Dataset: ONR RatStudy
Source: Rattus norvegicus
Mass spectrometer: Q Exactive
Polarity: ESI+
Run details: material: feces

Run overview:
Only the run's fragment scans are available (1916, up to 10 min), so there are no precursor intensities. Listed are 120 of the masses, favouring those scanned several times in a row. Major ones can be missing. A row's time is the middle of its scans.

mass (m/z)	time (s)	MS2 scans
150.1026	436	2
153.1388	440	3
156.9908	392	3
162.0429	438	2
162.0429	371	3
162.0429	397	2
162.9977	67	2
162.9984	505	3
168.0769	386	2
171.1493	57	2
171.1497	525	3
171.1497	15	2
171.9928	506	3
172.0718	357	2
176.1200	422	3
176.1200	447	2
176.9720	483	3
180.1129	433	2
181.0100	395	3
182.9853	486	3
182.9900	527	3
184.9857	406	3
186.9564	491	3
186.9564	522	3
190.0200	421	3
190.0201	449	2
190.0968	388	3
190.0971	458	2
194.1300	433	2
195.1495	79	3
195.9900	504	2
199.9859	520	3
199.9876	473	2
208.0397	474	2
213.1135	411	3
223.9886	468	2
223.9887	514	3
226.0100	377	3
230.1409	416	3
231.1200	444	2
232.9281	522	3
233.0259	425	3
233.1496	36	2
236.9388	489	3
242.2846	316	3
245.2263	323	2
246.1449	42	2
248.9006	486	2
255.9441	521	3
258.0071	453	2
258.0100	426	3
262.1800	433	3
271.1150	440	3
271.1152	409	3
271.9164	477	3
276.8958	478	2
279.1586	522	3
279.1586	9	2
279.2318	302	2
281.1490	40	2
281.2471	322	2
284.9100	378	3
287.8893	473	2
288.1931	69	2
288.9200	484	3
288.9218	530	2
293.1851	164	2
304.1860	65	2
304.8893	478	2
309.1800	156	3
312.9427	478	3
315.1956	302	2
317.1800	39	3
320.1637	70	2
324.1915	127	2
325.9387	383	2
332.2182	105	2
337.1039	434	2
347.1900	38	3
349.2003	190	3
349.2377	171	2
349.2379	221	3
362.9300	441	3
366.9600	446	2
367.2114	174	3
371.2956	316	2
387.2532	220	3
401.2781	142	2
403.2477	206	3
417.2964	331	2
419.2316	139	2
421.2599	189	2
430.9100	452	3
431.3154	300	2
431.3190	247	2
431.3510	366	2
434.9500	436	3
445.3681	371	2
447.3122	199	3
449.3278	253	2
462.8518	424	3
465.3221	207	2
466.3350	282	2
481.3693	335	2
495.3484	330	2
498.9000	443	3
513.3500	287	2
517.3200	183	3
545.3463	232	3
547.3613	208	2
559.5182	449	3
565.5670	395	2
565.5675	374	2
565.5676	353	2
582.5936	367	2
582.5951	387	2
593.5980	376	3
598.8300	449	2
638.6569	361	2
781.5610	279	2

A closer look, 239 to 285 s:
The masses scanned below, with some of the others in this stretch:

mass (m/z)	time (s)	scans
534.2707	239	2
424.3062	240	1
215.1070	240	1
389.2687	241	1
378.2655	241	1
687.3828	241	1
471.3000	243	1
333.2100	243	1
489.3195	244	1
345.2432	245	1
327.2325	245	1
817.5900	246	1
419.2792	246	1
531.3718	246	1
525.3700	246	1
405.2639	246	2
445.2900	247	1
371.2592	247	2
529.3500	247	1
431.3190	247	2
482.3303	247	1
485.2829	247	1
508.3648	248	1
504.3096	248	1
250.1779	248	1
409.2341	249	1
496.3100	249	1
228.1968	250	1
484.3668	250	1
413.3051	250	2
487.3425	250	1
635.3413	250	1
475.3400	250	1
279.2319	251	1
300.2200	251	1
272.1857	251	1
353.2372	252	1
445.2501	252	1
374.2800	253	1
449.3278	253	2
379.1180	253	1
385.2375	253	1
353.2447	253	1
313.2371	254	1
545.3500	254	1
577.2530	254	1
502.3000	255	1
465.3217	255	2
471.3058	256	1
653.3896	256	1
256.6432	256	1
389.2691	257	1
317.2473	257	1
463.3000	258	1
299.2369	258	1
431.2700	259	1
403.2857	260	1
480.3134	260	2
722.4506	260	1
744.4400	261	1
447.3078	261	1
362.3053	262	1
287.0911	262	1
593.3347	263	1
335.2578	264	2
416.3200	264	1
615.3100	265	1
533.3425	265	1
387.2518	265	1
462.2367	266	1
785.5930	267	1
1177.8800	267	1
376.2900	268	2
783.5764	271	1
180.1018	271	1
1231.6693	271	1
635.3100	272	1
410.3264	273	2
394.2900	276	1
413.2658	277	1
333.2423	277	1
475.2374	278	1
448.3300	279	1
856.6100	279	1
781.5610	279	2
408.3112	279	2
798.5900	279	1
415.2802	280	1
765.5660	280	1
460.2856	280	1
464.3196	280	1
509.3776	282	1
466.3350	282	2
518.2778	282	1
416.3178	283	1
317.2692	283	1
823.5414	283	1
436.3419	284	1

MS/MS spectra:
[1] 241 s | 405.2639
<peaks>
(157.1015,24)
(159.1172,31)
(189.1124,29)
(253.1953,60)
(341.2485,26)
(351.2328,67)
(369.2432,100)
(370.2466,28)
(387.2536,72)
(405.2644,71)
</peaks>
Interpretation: Ion C24H37O5+, likely [M+H]+ of C24H36O5; structure open. Confidence 0.88. Likely class: Steroids and steroid derivatives.
Annotated peaks:
- m/z 405.2644 precursor
- m/z 387.2536 C24H35O4+
- m/z 369.2432 C24H33O3+
- m/z 351.2328 C24H31O2+
- m/z 341.2485 C23H33O2+
- m/z 253.1953 C19H25+
- m/z 189.1124 C9H17O4+
- m/z 159.1172 C12H15+
- m/z 157.1015 C12H13+
Ranked candidates for C24H36O5 [M+H]+:
- CC12CCC(O)CC1(O)CCC1C2CCC2(C)C(C3CCC(=O)OC3)CC3OC312: 0.06
- 6,7-diketolithocholic acid, CC(CCC(=O)O)C1CCC2C3C(=O)C(=O)C4CC(O)CCC4(C)C3CCC12C: 0.03
- 2beta,3beta-Dihydroxy-6-oxo-5alpha-chol-7-en-24-oic acid, CC(CCC(=O)O)C1CCC2C3=CC(=O)C4CC(O)C(O)CC4(C)C3CCC21C: 0.03
- other: 0.88

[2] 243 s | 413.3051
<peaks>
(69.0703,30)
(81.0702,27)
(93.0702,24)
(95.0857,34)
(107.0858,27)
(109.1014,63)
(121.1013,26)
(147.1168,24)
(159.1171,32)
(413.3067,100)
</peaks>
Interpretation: The ion is C27H41O3+. Confidence 1.00.
Annotated peaks:
- m/z 413.3067 precursor
- m/z 159.1171 C12H15+
- m/z 147.1168 C11H15+
- m/z 121.1013 C9H13+
- m/z 109.1014 C8H13+
- m/z 107.0858 C8H11+
- m/z 95.0857 C7H11+
- m/z 93.0702 C7H9+
- m/z 81.0702 C6H9+
- m/z 69.0703 C5H9+

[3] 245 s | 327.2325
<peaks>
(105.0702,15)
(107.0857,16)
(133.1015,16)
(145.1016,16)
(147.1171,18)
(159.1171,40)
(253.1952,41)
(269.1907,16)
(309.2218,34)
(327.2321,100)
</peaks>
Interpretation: The ion is C22H31O2+. Confidence 1.00.
Annotated peaks:
- m/z 327.2321 precursor
- m/z 309.2218 C22H29O+
- m/z 269.1907 C19H25O+
- m/z 253.1952 C19H25+
- m/z 159.1171 C12H15+
- m/z 147.1171 C11H15+
- m/z 145.1016 C11H13+
- m/z 133.1015 C10H13+
- m/z 107.0857 C8H11+
- m/z 105.0702 C8H9+

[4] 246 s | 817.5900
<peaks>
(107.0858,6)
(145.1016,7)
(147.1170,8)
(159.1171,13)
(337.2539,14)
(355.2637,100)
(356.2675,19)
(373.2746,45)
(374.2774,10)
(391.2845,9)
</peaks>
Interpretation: Fragments with one fitting formula: 159.1171 C12H15+, 147.1170 C11H15+, 145.1016 C11H13+, 107.0858 C8H11+.

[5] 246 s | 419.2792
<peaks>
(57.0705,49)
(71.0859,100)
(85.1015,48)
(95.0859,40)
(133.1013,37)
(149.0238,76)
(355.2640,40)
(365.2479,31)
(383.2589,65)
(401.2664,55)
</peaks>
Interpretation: Ion formula probably C25H39O5+. Confidence 0.53.
Annotated peaks:
- m/z 383.2589 C25H35O3+
- m/z 365.2479 C25H33O2+
- m/z 355.2640 C24H35O2+
- m/z 149.0238 C8H5O3+
- m/z 133.1013 C10H13+
- m/z 95.0859 C7H11+
- m/z 85.1015 C6H13+
- m/z 71.0859 C5H11+
- m/z 57.0705 C4H9+

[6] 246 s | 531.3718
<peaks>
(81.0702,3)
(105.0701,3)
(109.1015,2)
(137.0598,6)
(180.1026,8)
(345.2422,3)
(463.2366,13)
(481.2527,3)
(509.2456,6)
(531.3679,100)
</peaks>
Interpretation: Ion formula probably C32H51O6+. This scan alone may not settle the call.

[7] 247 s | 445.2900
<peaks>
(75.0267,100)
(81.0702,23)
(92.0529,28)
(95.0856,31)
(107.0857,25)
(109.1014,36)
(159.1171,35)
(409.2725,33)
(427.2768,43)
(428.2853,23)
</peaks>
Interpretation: Fragments with one fitting formula: 159.1171 C12H15+, 109.1014 C8H13+, 107.0857 C8H11+, 95.0856 C7H11+, 81.0702 C6H9+.

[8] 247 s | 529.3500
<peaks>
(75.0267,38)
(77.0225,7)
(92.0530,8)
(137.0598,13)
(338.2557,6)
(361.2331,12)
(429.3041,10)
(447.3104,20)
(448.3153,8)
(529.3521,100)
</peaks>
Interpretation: Ion formula probably C30H50NaO6+.

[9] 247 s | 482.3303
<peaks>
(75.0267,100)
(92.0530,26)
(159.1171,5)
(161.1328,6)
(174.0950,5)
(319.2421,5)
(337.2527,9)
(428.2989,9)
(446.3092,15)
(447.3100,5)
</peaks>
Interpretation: Tentatively CSCCNC(=O)CCC(C)C1CCC2C3C(O)C(O)C4CC(O)CCC4(C)C3CCC12C (C27H47NO4S, [M+H]+). Confidence 0.57. Likely class: Steroids and steroid derivatives.
Annotated peaks:
- m/z 446.3092 C27H44NO2S+
- m/z 428.2989 C27H42NOS+
- m/z 337.2527 C24H33O+
- m/z 319.2421 C24H31+
- m/z 174.0950 C8H16NOS+
- m/z 161.1328 C12H17+
- m/z 159.1171 C12H15+
- m/z 92.0530 C3H10NS+
- m/z 75.0267 C3H7S+
Ranked candidates for C27H47NO4S [M+H]+:
- CSCCNC(=O)CCC(C)C1CCC2C3C(O)C(O)C4CC(O)CCC4(C)C3CCC12C: 0.57
- CSCCNC(=O)CCC(C)C1CCC2C3C(O)CC4CC(O)CCC4(C)C3CC(O)C12C: 0.17
- other: 0.26

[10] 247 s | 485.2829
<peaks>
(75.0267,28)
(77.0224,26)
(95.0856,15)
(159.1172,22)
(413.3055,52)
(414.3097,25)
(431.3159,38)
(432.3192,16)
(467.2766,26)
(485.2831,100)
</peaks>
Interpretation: Fragments with one fitting formula: 159.1172 C12H15+, 95.0856 C7H11+.

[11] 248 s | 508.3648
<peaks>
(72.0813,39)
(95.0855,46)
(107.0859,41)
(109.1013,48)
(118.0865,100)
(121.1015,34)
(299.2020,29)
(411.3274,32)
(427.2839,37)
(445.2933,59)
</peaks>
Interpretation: Ion formula probably C29H50NO6+. Confidence 0.77.
Annotated peaks:
- m/z 445.2933 C27H41O5+
- m/z 427.2839 C27H39O4+
- m/z 411.3274 C28H43O2+
- m/z 121.1015 C9H13+
- m/z 109.1013 C8H13+
- m/z 107.0859 C8H11+
- m/z 95.0855 C7H11+

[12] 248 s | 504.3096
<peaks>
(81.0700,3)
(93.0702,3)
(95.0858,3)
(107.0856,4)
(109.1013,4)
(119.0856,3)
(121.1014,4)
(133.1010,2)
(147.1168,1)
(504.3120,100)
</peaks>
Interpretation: Comes out with scan 9, and the two masses fit one molecule, C27H47NO4S, as [M+H]+ there and [M+Na]+ here. From this scan alone: Tentative formulas, best first: C25H47NO7P+, score 0.50; C32H42NO4+, score 0.18. Top candidate: [M+H]+ of C25H46NO7P. Assuming C25H47NO7P+: fragments: 147.1168 C11H15+, 133.1010 C10H13+, 121.1014 C9H13+, 119.0856 C9H11+, 109.1013 C8H13+, 107.0856 C8H11+, 95.0858 C7H11+, 93.0702 C7H9+, 81.0700 C6H9+.

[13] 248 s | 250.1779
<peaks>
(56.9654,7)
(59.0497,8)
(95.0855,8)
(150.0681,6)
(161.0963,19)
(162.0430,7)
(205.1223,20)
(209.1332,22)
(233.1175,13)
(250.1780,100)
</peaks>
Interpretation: The ion is C13H25NNaO2+. Another ion of the same compound would help confirm this.

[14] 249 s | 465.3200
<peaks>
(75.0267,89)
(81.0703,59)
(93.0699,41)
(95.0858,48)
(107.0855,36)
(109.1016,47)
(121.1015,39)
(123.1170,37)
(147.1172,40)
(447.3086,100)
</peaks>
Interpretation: Ion formula probably C27H45O6+. This scan alone may not settle the call. Confidence 0.75.
Annotated peaks:
- m/z 447.3086 C27H43O5+
- m/z 147.1172 C11H15+
- m/z 123.1170 C9H15+
- m/z 121.1015 C9H13+
- m/z 109.1016 C8H13+
- m/z 107.0855 C8H11+
- m/z 95.0858 C7H11+
- m/z 93.0699 C7H9+
- m/z 81.0703 C6H9+

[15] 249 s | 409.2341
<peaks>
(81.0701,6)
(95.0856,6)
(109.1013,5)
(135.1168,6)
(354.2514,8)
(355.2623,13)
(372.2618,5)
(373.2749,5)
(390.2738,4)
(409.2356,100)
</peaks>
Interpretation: Ion formula probably C24H34NaO4+. Confidence 0.60.
Annotated peaks:
- m/z 409.2356 precursor
- m/z 135.1168 C10H15+
- m/z 109.1013 C8H13+
- m/z 95.0856 C7H11+
- m/z 81.0701 C6H9+

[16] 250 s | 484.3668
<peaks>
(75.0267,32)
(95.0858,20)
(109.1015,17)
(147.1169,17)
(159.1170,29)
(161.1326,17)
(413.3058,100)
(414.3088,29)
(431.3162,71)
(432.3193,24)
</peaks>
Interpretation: Ion formula probably C27H50NO6+. This scan alone may not settle the call. Confidence 0.73.
Annotated peaks:
- m/z 431.3162 C27H43O4+
- m/z 413.3058 C27H41O3+
- m/z 161.1326 C12H17+
- m/z 159.1170 C12H15+
- m/z 147.1169 C11H15+
- m/z 109.1015 C8H13+
- m/z 95.0858 C7H11+
Ranked candidates for C27H46O6 [M+NH4]+:
- CC(CCC(O)C(C)C(=O)O)C1CCC2C3C(O)CC4CC(O)CCC4(C)C3CC(O)C12C: 0.08
- CC(CCCC(C)(O)C(=O)O)C1CCC2C3C(O)CC4CC(O)CCC4(C)C3CC(O)C12C: 0.07
- other: 0.85

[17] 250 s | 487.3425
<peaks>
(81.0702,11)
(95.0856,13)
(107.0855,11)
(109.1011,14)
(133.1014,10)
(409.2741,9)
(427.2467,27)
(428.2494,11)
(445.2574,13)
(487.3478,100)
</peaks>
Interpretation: Fragments with one fitting formula: 133.1014 C10H13+, 109.1011 C8H13+, 107.0855 C8H11+, 95.0856 C7H11+, 81.0702 C6H9+.

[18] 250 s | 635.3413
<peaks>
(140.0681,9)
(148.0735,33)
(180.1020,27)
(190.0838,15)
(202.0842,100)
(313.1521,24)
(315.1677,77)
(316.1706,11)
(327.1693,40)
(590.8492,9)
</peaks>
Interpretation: Ion formula probably C33H48N4NaO7+. Confidence 0.69.
Annotated peaks:
- m/z 202.0842 C10H13NNaO2+
- m/z 190.0838 C9H13NNaO2+
- m/z 180.1020 C10H14NO2+
- m/z 148.0735 C7H11NNaO+
- m/z 140.0681 C5H11NNaO2+

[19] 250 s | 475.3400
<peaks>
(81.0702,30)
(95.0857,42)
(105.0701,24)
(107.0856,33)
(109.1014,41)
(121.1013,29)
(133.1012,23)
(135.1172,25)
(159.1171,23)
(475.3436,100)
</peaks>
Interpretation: Ion formula probably C29H47O5+. Confidence 0.76.
Annotated peaks:
- m/z 475.3436 precursor
- m/z 159.1171 C12H15+
- m/z 135.1172 C10H15+
- m/z 133.1012 C10H13+
- m/z 121.1013 C9H13+
- m/z 109.1014 C8H13+
- m/z 107.0856 C8H11+
- m/z 105.0701 C8H9+
- m/z 95.0857 C7H11+
- m/z 81.0702 C6H9+

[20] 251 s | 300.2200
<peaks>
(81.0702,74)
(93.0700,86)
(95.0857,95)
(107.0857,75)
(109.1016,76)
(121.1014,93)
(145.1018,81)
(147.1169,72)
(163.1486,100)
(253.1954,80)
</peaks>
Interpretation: Fragments with one fitting formula: 163.1486 C12H19+, 121.1014 C9H13+, 109.1016 C8H13+, 107.0857 C8H11+, 95.0857 C7H11+, 93.0700 C7H9+, 81.0702 C6H9+.

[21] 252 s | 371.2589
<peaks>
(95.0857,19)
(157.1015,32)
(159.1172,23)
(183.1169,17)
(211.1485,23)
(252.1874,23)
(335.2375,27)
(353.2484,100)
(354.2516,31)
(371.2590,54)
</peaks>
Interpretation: Ion C24H35O3+, likely [M+H-2H2O]+ of C24H38O5; structure open. Confidence 0.79. Likely class: Steroids and steroid derivatives.
Annotated peaks:
- m/z 371.2590 precursor
- m/z 353.2484 C24H33O2+
- m/z 335.2375 C24H31O+
- m/z 252.1874 C19H24+•
- m/z 211.1485 C16H19+
- m/z 183.1169 C14H15+
- m/z 159.1172 C12H15+
- m/z 157.1015 C12H13+
- m/z 95.0857 C7H11+
Ranked candidates for C24H38O5 [M+H-2H2O]+:
- CC(CCC(=O)O)C1CCC2C3C(=CC(O)C12C)C1(C)CCC(O)CC1CC3O: 0.12
- CC(CCC(=O)O)C1CCC2C3C(=O)C(O)C4CC(O)CCC4(C)C3CCC12C: 0.10
- CC(CCC(=O)O)C1CCC2C3C(O)C=C4CC(O)CCC4(C)C3C(O)CC12C: 0.03
- other: 0.75

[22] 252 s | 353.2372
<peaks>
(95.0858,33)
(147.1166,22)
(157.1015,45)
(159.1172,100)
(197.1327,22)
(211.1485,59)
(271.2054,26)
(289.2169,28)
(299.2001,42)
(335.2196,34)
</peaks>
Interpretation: Fragments with one fitting formula: 159.1172 C12H15+, 147.1166 C11H15+, 95.0858 C7H11+.

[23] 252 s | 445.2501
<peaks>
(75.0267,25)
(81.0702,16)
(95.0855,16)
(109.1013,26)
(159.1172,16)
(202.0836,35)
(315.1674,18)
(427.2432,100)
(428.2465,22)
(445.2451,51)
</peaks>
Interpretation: Fragments with one fitting formula: 159.1172 C12H15+, 109.1013 C8H13+, 95.0855 C7H11+, 81.0702 C6H9+.

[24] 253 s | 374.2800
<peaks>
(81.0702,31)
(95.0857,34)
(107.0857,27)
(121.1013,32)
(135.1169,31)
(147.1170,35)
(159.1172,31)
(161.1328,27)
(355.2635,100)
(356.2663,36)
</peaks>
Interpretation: Fragments with one fitting formula: 161.1328 C12H17+, 159.1172 C12H15+, 147.1170 C11H15+, 135.1169 C10H15+, 121.1013 C9H13+, 107.0857 C8H11+, 95.0857 C7H11+, 81.0702 C6H9+.

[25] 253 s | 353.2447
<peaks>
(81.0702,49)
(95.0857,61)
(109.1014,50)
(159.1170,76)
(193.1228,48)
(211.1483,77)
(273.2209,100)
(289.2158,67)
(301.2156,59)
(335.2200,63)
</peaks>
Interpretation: Tentative formulas, best first: C19H33N2O4+, score 0.16. Fragments with one fitting formula: 159.1170 C12H15+, 109.1014 C8H13+, 95.0857 C7H11+, 81.0702 C6H9+.

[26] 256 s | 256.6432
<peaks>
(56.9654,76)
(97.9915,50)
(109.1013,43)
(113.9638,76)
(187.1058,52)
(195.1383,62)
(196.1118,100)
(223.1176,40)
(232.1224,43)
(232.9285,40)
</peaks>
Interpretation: Not annotated.

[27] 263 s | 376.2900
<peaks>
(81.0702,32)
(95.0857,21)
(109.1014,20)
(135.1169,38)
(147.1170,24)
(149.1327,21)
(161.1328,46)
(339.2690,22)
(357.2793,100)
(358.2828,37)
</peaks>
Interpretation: Fragments with one fitting formula: 161.1328 C12H17+, 149.1327 C11H17+, 147.1170 C11H15+, 135.1169 C10H15+, 109.1014 C8H13+, 95.0857 C7H11+, 81.0702 C6H9+.

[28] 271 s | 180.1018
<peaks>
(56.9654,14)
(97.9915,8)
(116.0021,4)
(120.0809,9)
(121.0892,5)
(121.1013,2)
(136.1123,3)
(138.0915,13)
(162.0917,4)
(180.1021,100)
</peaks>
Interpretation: The ion is C10H14NO2+. Confidence 0.99.
Annotated peaks:
- m/z 180.1021 precursor
- m/z 162.0917 C10H12NO+
- m/z 138.0915 C8H12NO+
- m/z 136.1123 C9H14N+
- m/z 121.1013 C9H13+
- m/z 121.0892 C8H11N+•
- m/z 120.0809 C8H10N+

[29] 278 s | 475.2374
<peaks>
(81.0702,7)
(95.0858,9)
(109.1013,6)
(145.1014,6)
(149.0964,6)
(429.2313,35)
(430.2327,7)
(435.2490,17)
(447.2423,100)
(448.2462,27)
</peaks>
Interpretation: Tentative formulas, best first: C32H31N2O2+, score 0.53; C24H35N4O4S+, score 0.21. Top candidate: [M+H]+ of C32H30N2O2. Assuming C32H31N2O2+: assigned product ions: 447.2423 C31H31N2O+, 429.2313 C31H29N2+, 149.0964 C10H13O+, 145.1014 C11H13+, 109.1013 C8H13+, 95.0858 C7H11+, 81.0702 C6H9+. Mass differences fit CO to 447.2423, CH2O2 to 429.2313.

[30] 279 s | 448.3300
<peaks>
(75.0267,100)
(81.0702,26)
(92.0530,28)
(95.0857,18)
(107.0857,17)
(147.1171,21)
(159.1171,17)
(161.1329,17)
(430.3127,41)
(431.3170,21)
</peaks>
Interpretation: Fragments with one fitting formula: 161.1329 C12H17+, 159.1171 C12H15+, 147.1171 C11H15+, 107.0857 C8H11+, 95.0857 C7H11+, 81.0702 C6H9+.

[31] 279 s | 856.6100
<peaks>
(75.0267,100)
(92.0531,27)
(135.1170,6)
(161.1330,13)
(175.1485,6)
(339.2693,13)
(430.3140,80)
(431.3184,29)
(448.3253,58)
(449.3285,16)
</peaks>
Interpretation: Fragments with one fitting formula: 161.1330 C12H17+, 135.1170 C10H15+.

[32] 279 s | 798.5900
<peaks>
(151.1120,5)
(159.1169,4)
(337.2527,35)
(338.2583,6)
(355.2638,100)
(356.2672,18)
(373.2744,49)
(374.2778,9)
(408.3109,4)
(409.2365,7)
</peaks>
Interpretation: [2M+NH4]+ of C24H38O4; a weak lead is 7alpha-hydroxy-3-oxo-5beta-cholan-24-oate, CC(CCC(=O)O)C1CCC2C3C(O)CC4CC(=O)CCC4(C)C3CCC12C or something close to it. Confidence 0.60. Likely class: Steroids and steroid derivatives. Another ion of the same compound would help confirm this.
Annotated peaks:
- m/z 409.2365 C26H33O4+
- m/z 408.3109 C24H42NO4+
- m/z 373.2744 C24H37O3+
- m/z 355.2638 C24H35O2+
- m/z 337.2527 C24H33O+
- m/z 159.1169 C12H15+
- m/z 151.1120 C10H15O+

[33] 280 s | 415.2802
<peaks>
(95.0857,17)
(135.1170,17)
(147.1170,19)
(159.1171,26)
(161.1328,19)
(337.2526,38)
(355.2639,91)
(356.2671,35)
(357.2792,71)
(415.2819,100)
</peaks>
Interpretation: Likely ChenoDeoxyCholic acid, CC(CCC(=O)O)C1CCC2C3C(O)CC4CC(O)CCC4(C)C3CCC12C or a close isomer (C24H40O4, [M+Na]+). Confidence 0.71. Likely class: Steroids and steroid derivatives.
Annotated peaks:
- m/z 415.2819 precursor
- m/z 357.2792 C24H37O2+
- m/z 355.2639 C24H35O2+
- m/z 161.1328 C12H17+
- m/z 159.1171 C12H15+
- m/z 147.1170 C11H15+
- m/z 135.1170 C10H15+
- m/z 95.0857 C7H11+

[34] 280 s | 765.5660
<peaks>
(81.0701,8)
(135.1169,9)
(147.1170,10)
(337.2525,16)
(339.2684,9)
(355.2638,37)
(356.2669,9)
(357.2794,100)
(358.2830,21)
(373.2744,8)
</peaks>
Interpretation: [M+H]+ of C48H76O7; a weak lead is CC(CCC(=O)OC1CCC2(C)C(C1)CC(O)C1C2CCC2(C)C(C(C)CCC(=O)O)CCC12)C1CCC2C3C(=O)CC4CC(O)CCC4(C)C3CCC12C or something close to it. Confidence 0.51. Likely class: Steroids and steroid derivatives. This scan alone may not settle the call.
Annotated peaks:
- m/z 373.2744 C24H37O3+
- m/z 357.2794 C24H37O2+
- m/z 355.2638 C24H35O2+
- m/z 339.2684 C24H35O+
- m/z 337.2525 C24H33O+
- m/z 147.1170 C11H15+
- m/z 135.1169 C10H15+
- m/z 81.0701 C6H9+
Ranked candidates:
- CC(CCC(=O)OC1CCC2(C)C(C1)CC(O)C1C2CCC2(C)C(C(C)CCC(=O)O)CCC12)C1CCC2C3C(=O)CC4CC(O)CCC4(C)C3CCC12C as [M+H]+: 0.22
- CC(CCC(=O)O)C1CCC2C3C(O)CC4CC(OC(=O)CCC(C)C5CCC6C7C(O)CC8CC(O)CCC8(C)C7CC(O)C56C)CCC4(C)C3CCC12C as [M+H-H2O]+: 0.07
- CC(CCC(=O)OC1CCC2(C)C(CCC3C2CC(O)C2(C)C(C(C)CCC(=O)O)CCC32)C1)C1CCC2C3CCC4CC(O)CCC4(C)C3CC(=O)C12C as [M+H]+: 0.04
- other: 0.67

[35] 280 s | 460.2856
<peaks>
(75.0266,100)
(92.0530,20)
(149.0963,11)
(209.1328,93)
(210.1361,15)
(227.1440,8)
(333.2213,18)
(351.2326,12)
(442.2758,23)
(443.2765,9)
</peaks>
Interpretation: Tentative formulas, best first: C27H42NO3S+, score 0.20. Mass differences fit H2O to 442.2758.

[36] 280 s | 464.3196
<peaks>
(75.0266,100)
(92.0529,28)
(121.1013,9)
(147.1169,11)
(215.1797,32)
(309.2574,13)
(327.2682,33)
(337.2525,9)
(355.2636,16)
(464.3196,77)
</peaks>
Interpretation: Ion C27H46NO3S+, likely [M+H]+ of C27H45NO3S; structure open. Confidence 0.72.
Annotated peaks:
- m/z 464.3196 precursor
- m/z 355.2636 C24H35O2+
- m/z 337.2525 C24H33O+
- m/z 327.2682 C23H35O+
- m/z 309.2574 C23H33+
- m/z 215.1797 C16H23+
- m/z 147.1169 C11H15+
- m/z 121.1013 C9H13+
- m/z 92.0529 C3H10NS+
- m/z 75.0266 C3H7S+
Ranked candidates for C27H45NO3S [M+H]+:
- CSCCNC(=O)CCC(C)C1CCC2C3CCC4CC(O)CCC4(C)C3CC(=O)C12C (in silico): 0.12
- other: 0.88

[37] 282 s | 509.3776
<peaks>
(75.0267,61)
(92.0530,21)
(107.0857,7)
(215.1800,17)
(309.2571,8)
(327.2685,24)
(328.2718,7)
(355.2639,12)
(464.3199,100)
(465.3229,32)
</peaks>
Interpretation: Mass differences fit C2H7N to 464.3199. Fragments with one fitting formula: 107.0857 C8H11+.

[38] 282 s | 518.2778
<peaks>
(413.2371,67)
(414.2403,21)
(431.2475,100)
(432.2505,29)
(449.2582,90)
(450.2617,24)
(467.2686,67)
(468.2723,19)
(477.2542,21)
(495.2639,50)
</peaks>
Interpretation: Tentative formulas, best first: C25H44NO8S+, score 0.15.

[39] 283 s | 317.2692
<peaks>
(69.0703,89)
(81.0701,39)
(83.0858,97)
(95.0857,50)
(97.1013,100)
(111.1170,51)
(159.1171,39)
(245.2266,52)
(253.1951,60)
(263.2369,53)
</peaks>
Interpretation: [M+H]+ of C18H36O4; a weak lead is 9,10-Dihydroxystearic acid, CCCCCCCCC(O)C(O)CCCCCCCC(=O)O or something close to it. Confidence 0.58.
Annotated peaks:
- m/z 263.2369 C18H31O+
- m/z 245.2266 C18H29+
- m/z 159.1171 C12H15+
- m/z 111.1170 C8H15+
- m/z 97.1013 C7H13+
- m/z 95.0857 C7H11+
- m/z 83.0858 C6H11+
- m/z 81.0701 C6H9+
- m/z 69.0703 C5H9+
Ranked candidates for C18H36O4 [M+H]+:
- 9,10-Dihydroxystearic acid, CCCCCCCCC(O)C(O)CCCCCCCC(=O)O: 0.11
- 9,18-dihydroxyoctadecanoic acid, O=C(O)CCCCCCCC(O)CCCCCCCCCO: 0.05
- 9,12-dihydroxy stearic acid, CCCCCCC(O)CCC(O)CCCCCCCC(=O)O: 0.04
- 8,10-dihydroxyoctadecanoic acid, CCCCCCCCC(O)CC(O)CCCCCCC(=O)O: 0.04
- other: 0.76

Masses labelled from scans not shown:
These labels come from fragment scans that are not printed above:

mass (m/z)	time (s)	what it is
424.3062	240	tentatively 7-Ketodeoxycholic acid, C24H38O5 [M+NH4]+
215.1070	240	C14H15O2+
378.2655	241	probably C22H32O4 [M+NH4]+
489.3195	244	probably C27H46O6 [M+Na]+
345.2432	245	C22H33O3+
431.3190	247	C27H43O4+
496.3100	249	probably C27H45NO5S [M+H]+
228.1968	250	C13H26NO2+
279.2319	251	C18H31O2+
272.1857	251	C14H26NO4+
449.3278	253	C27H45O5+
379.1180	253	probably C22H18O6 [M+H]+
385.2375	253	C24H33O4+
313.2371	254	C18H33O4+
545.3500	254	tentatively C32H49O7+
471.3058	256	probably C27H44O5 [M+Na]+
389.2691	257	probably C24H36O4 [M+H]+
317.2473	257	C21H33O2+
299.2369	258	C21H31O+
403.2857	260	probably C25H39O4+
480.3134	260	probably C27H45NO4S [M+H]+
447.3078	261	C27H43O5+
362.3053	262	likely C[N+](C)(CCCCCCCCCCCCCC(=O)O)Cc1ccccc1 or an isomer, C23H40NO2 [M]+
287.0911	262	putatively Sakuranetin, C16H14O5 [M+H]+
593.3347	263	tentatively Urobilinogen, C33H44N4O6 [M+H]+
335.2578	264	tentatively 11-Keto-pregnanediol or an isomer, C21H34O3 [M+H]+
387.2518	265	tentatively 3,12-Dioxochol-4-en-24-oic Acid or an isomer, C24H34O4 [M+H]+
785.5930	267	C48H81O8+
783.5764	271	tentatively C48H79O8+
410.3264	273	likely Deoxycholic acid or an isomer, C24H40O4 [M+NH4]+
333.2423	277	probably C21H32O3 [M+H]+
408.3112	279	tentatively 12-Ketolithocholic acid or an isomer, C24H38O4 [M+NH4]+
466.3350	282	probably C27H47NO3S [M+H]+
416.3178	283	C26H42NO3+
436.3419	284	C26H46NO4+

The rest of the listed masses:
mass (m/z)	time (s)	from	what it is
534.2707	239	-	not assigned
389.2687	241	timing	probably [M+H-H2O]+ of the molecule that gives 424.3062 (tentatively 7-Ketodeoxycholic acid)
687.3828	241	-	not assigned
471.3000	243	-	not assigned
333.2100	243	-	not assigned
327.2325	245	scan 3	C22H31O2+
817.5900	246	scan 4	not assigned
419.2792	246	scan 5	tentatively C25H39O5+
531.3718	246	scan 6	tentatively C32H51O6+
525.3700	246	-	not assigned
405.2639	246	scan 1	probably C24H36O5 [M+H]+
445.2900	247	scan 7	not assigned
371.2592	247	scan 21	probably C24H38O5 [M+H-2H2O]+
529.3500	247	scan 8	tentatively C30H50NaO6+
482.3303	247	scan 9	tentatively CSCCNC(=O)CCC(C)C1CCC2C3C(O)C(O)C4CC(O)CCC4(C)C3CCC12C, C27H47NO4S [M+H]+
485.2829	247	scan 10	not assigned
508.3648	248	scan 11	tentatively C29H50NO6+
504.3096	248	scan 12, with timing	probably [M+Na]+ of the molecule that gives 482.3303 (C27H47NO4S)
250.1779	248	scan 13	probably C13H25NNaO2+
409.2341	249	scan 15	tentatively C24H34NaO4+
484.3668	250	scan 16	tentatively C27H50NO6+
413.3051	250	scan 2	C27H41O3+
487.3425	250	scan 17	not assigned
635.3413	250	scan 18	tentatively C33H48N4NaO7+
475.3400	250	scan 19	tentatively C29H47O5+
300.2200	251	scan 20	not assigned
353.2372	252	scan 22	not assigned
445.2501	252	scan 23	not assigned
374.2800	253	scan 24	not assigned
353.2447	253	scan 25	not assigned
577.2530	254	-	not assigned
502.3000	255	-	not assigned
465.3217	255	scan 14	tentatively C27H45O6+
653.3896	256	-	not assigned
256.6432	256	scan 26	not assigned
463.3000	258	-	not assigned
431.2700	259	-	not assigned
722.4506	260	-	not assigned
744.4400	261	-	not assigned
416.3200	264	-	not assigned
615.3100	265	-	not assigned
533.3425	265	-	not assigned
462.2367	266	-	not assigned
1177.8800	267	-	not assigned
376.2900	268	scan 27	not assigned
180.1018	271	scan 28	C10H14NO2+
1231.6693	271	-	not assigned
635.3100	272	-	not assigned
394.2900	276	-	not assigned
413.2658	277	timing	probably [M+Na]+ of the molecule that gives 408.3112 (tentatively 12-Ketolithocholic acid or an isomer)
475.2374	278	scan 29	not assigned
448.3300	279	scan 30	not assigned
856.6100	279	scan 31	not assigned
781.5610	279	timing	probably [2M+H]+ of the molecule that gives 408.3112 (tentatively 12-Ketolithocholic acid or an isomer)
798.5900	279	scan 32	tentatively 7alpha-hydroxy-3-oxo-5beta-cholan-24-oate or an isomer, C24H38O4 [2M+NH4]+
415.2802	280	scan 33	likely ChenoDeoxyCholic acid or an isomer, C24H40O4 [M+Na]+
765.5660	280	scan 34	tentatively CC(CCC(=O)OC1CCC2(C)C(C1)CC(O)C1C2CCC2(C)C(C(C)CCC(=O)O)CCC12)C1CCC2C3C(=O)CC4CC(O)CCC4(C)C3CCC12C or an isomer, C48H76O7 [M+H]+
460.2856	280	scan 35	not assigned
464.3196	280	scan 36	probably C27H45NO3S [M+H]+
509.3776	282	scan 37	not assigned
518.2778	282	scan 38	not assigned
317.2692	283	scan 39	tentatively 9,10-Dihydroxystearic acid or an isomer, C18H36O4 [M+H]+
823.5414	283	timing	probably [2M+K]+ of the molecule that gives 415.2802 (likely ChenoDeoxyCholic acid or an isomer)

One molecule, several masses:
- At 240 s, 2 masses probably come from one molecule, tentatively 7-Ketodeoxycholic acid (C24H38O5): 424.3062 [M+NH4]+ and 389.2687 [M+H-H2O]+.
- At 247 s, 2 masses probably come from one molecule, tentatively CSCCNC(=O)CCC(C)C1CCC2C3C(O)C(O)C4CC(O)CCC4(C)C3CCC12C (C27H47NO4S): 482.3303 [M+H]+ and 504.3096 [M+Na]+.
- At 279 s, 3 masses probably come from one molecule, tentatively 12-Ketolithocholic acid or an isomer (C24H38O4): 408.3112 [M+NH4]+, 413.2658 [M+Na]+ and 781.5610 [2M+H]+.
- At 280 s, 2 masses probably come from one molecule, likely ChenoDeoxyCholic acid or an isomer (C24H40O4): 415.2802 [M+Na]+ and 823.5414 [2M+K]+.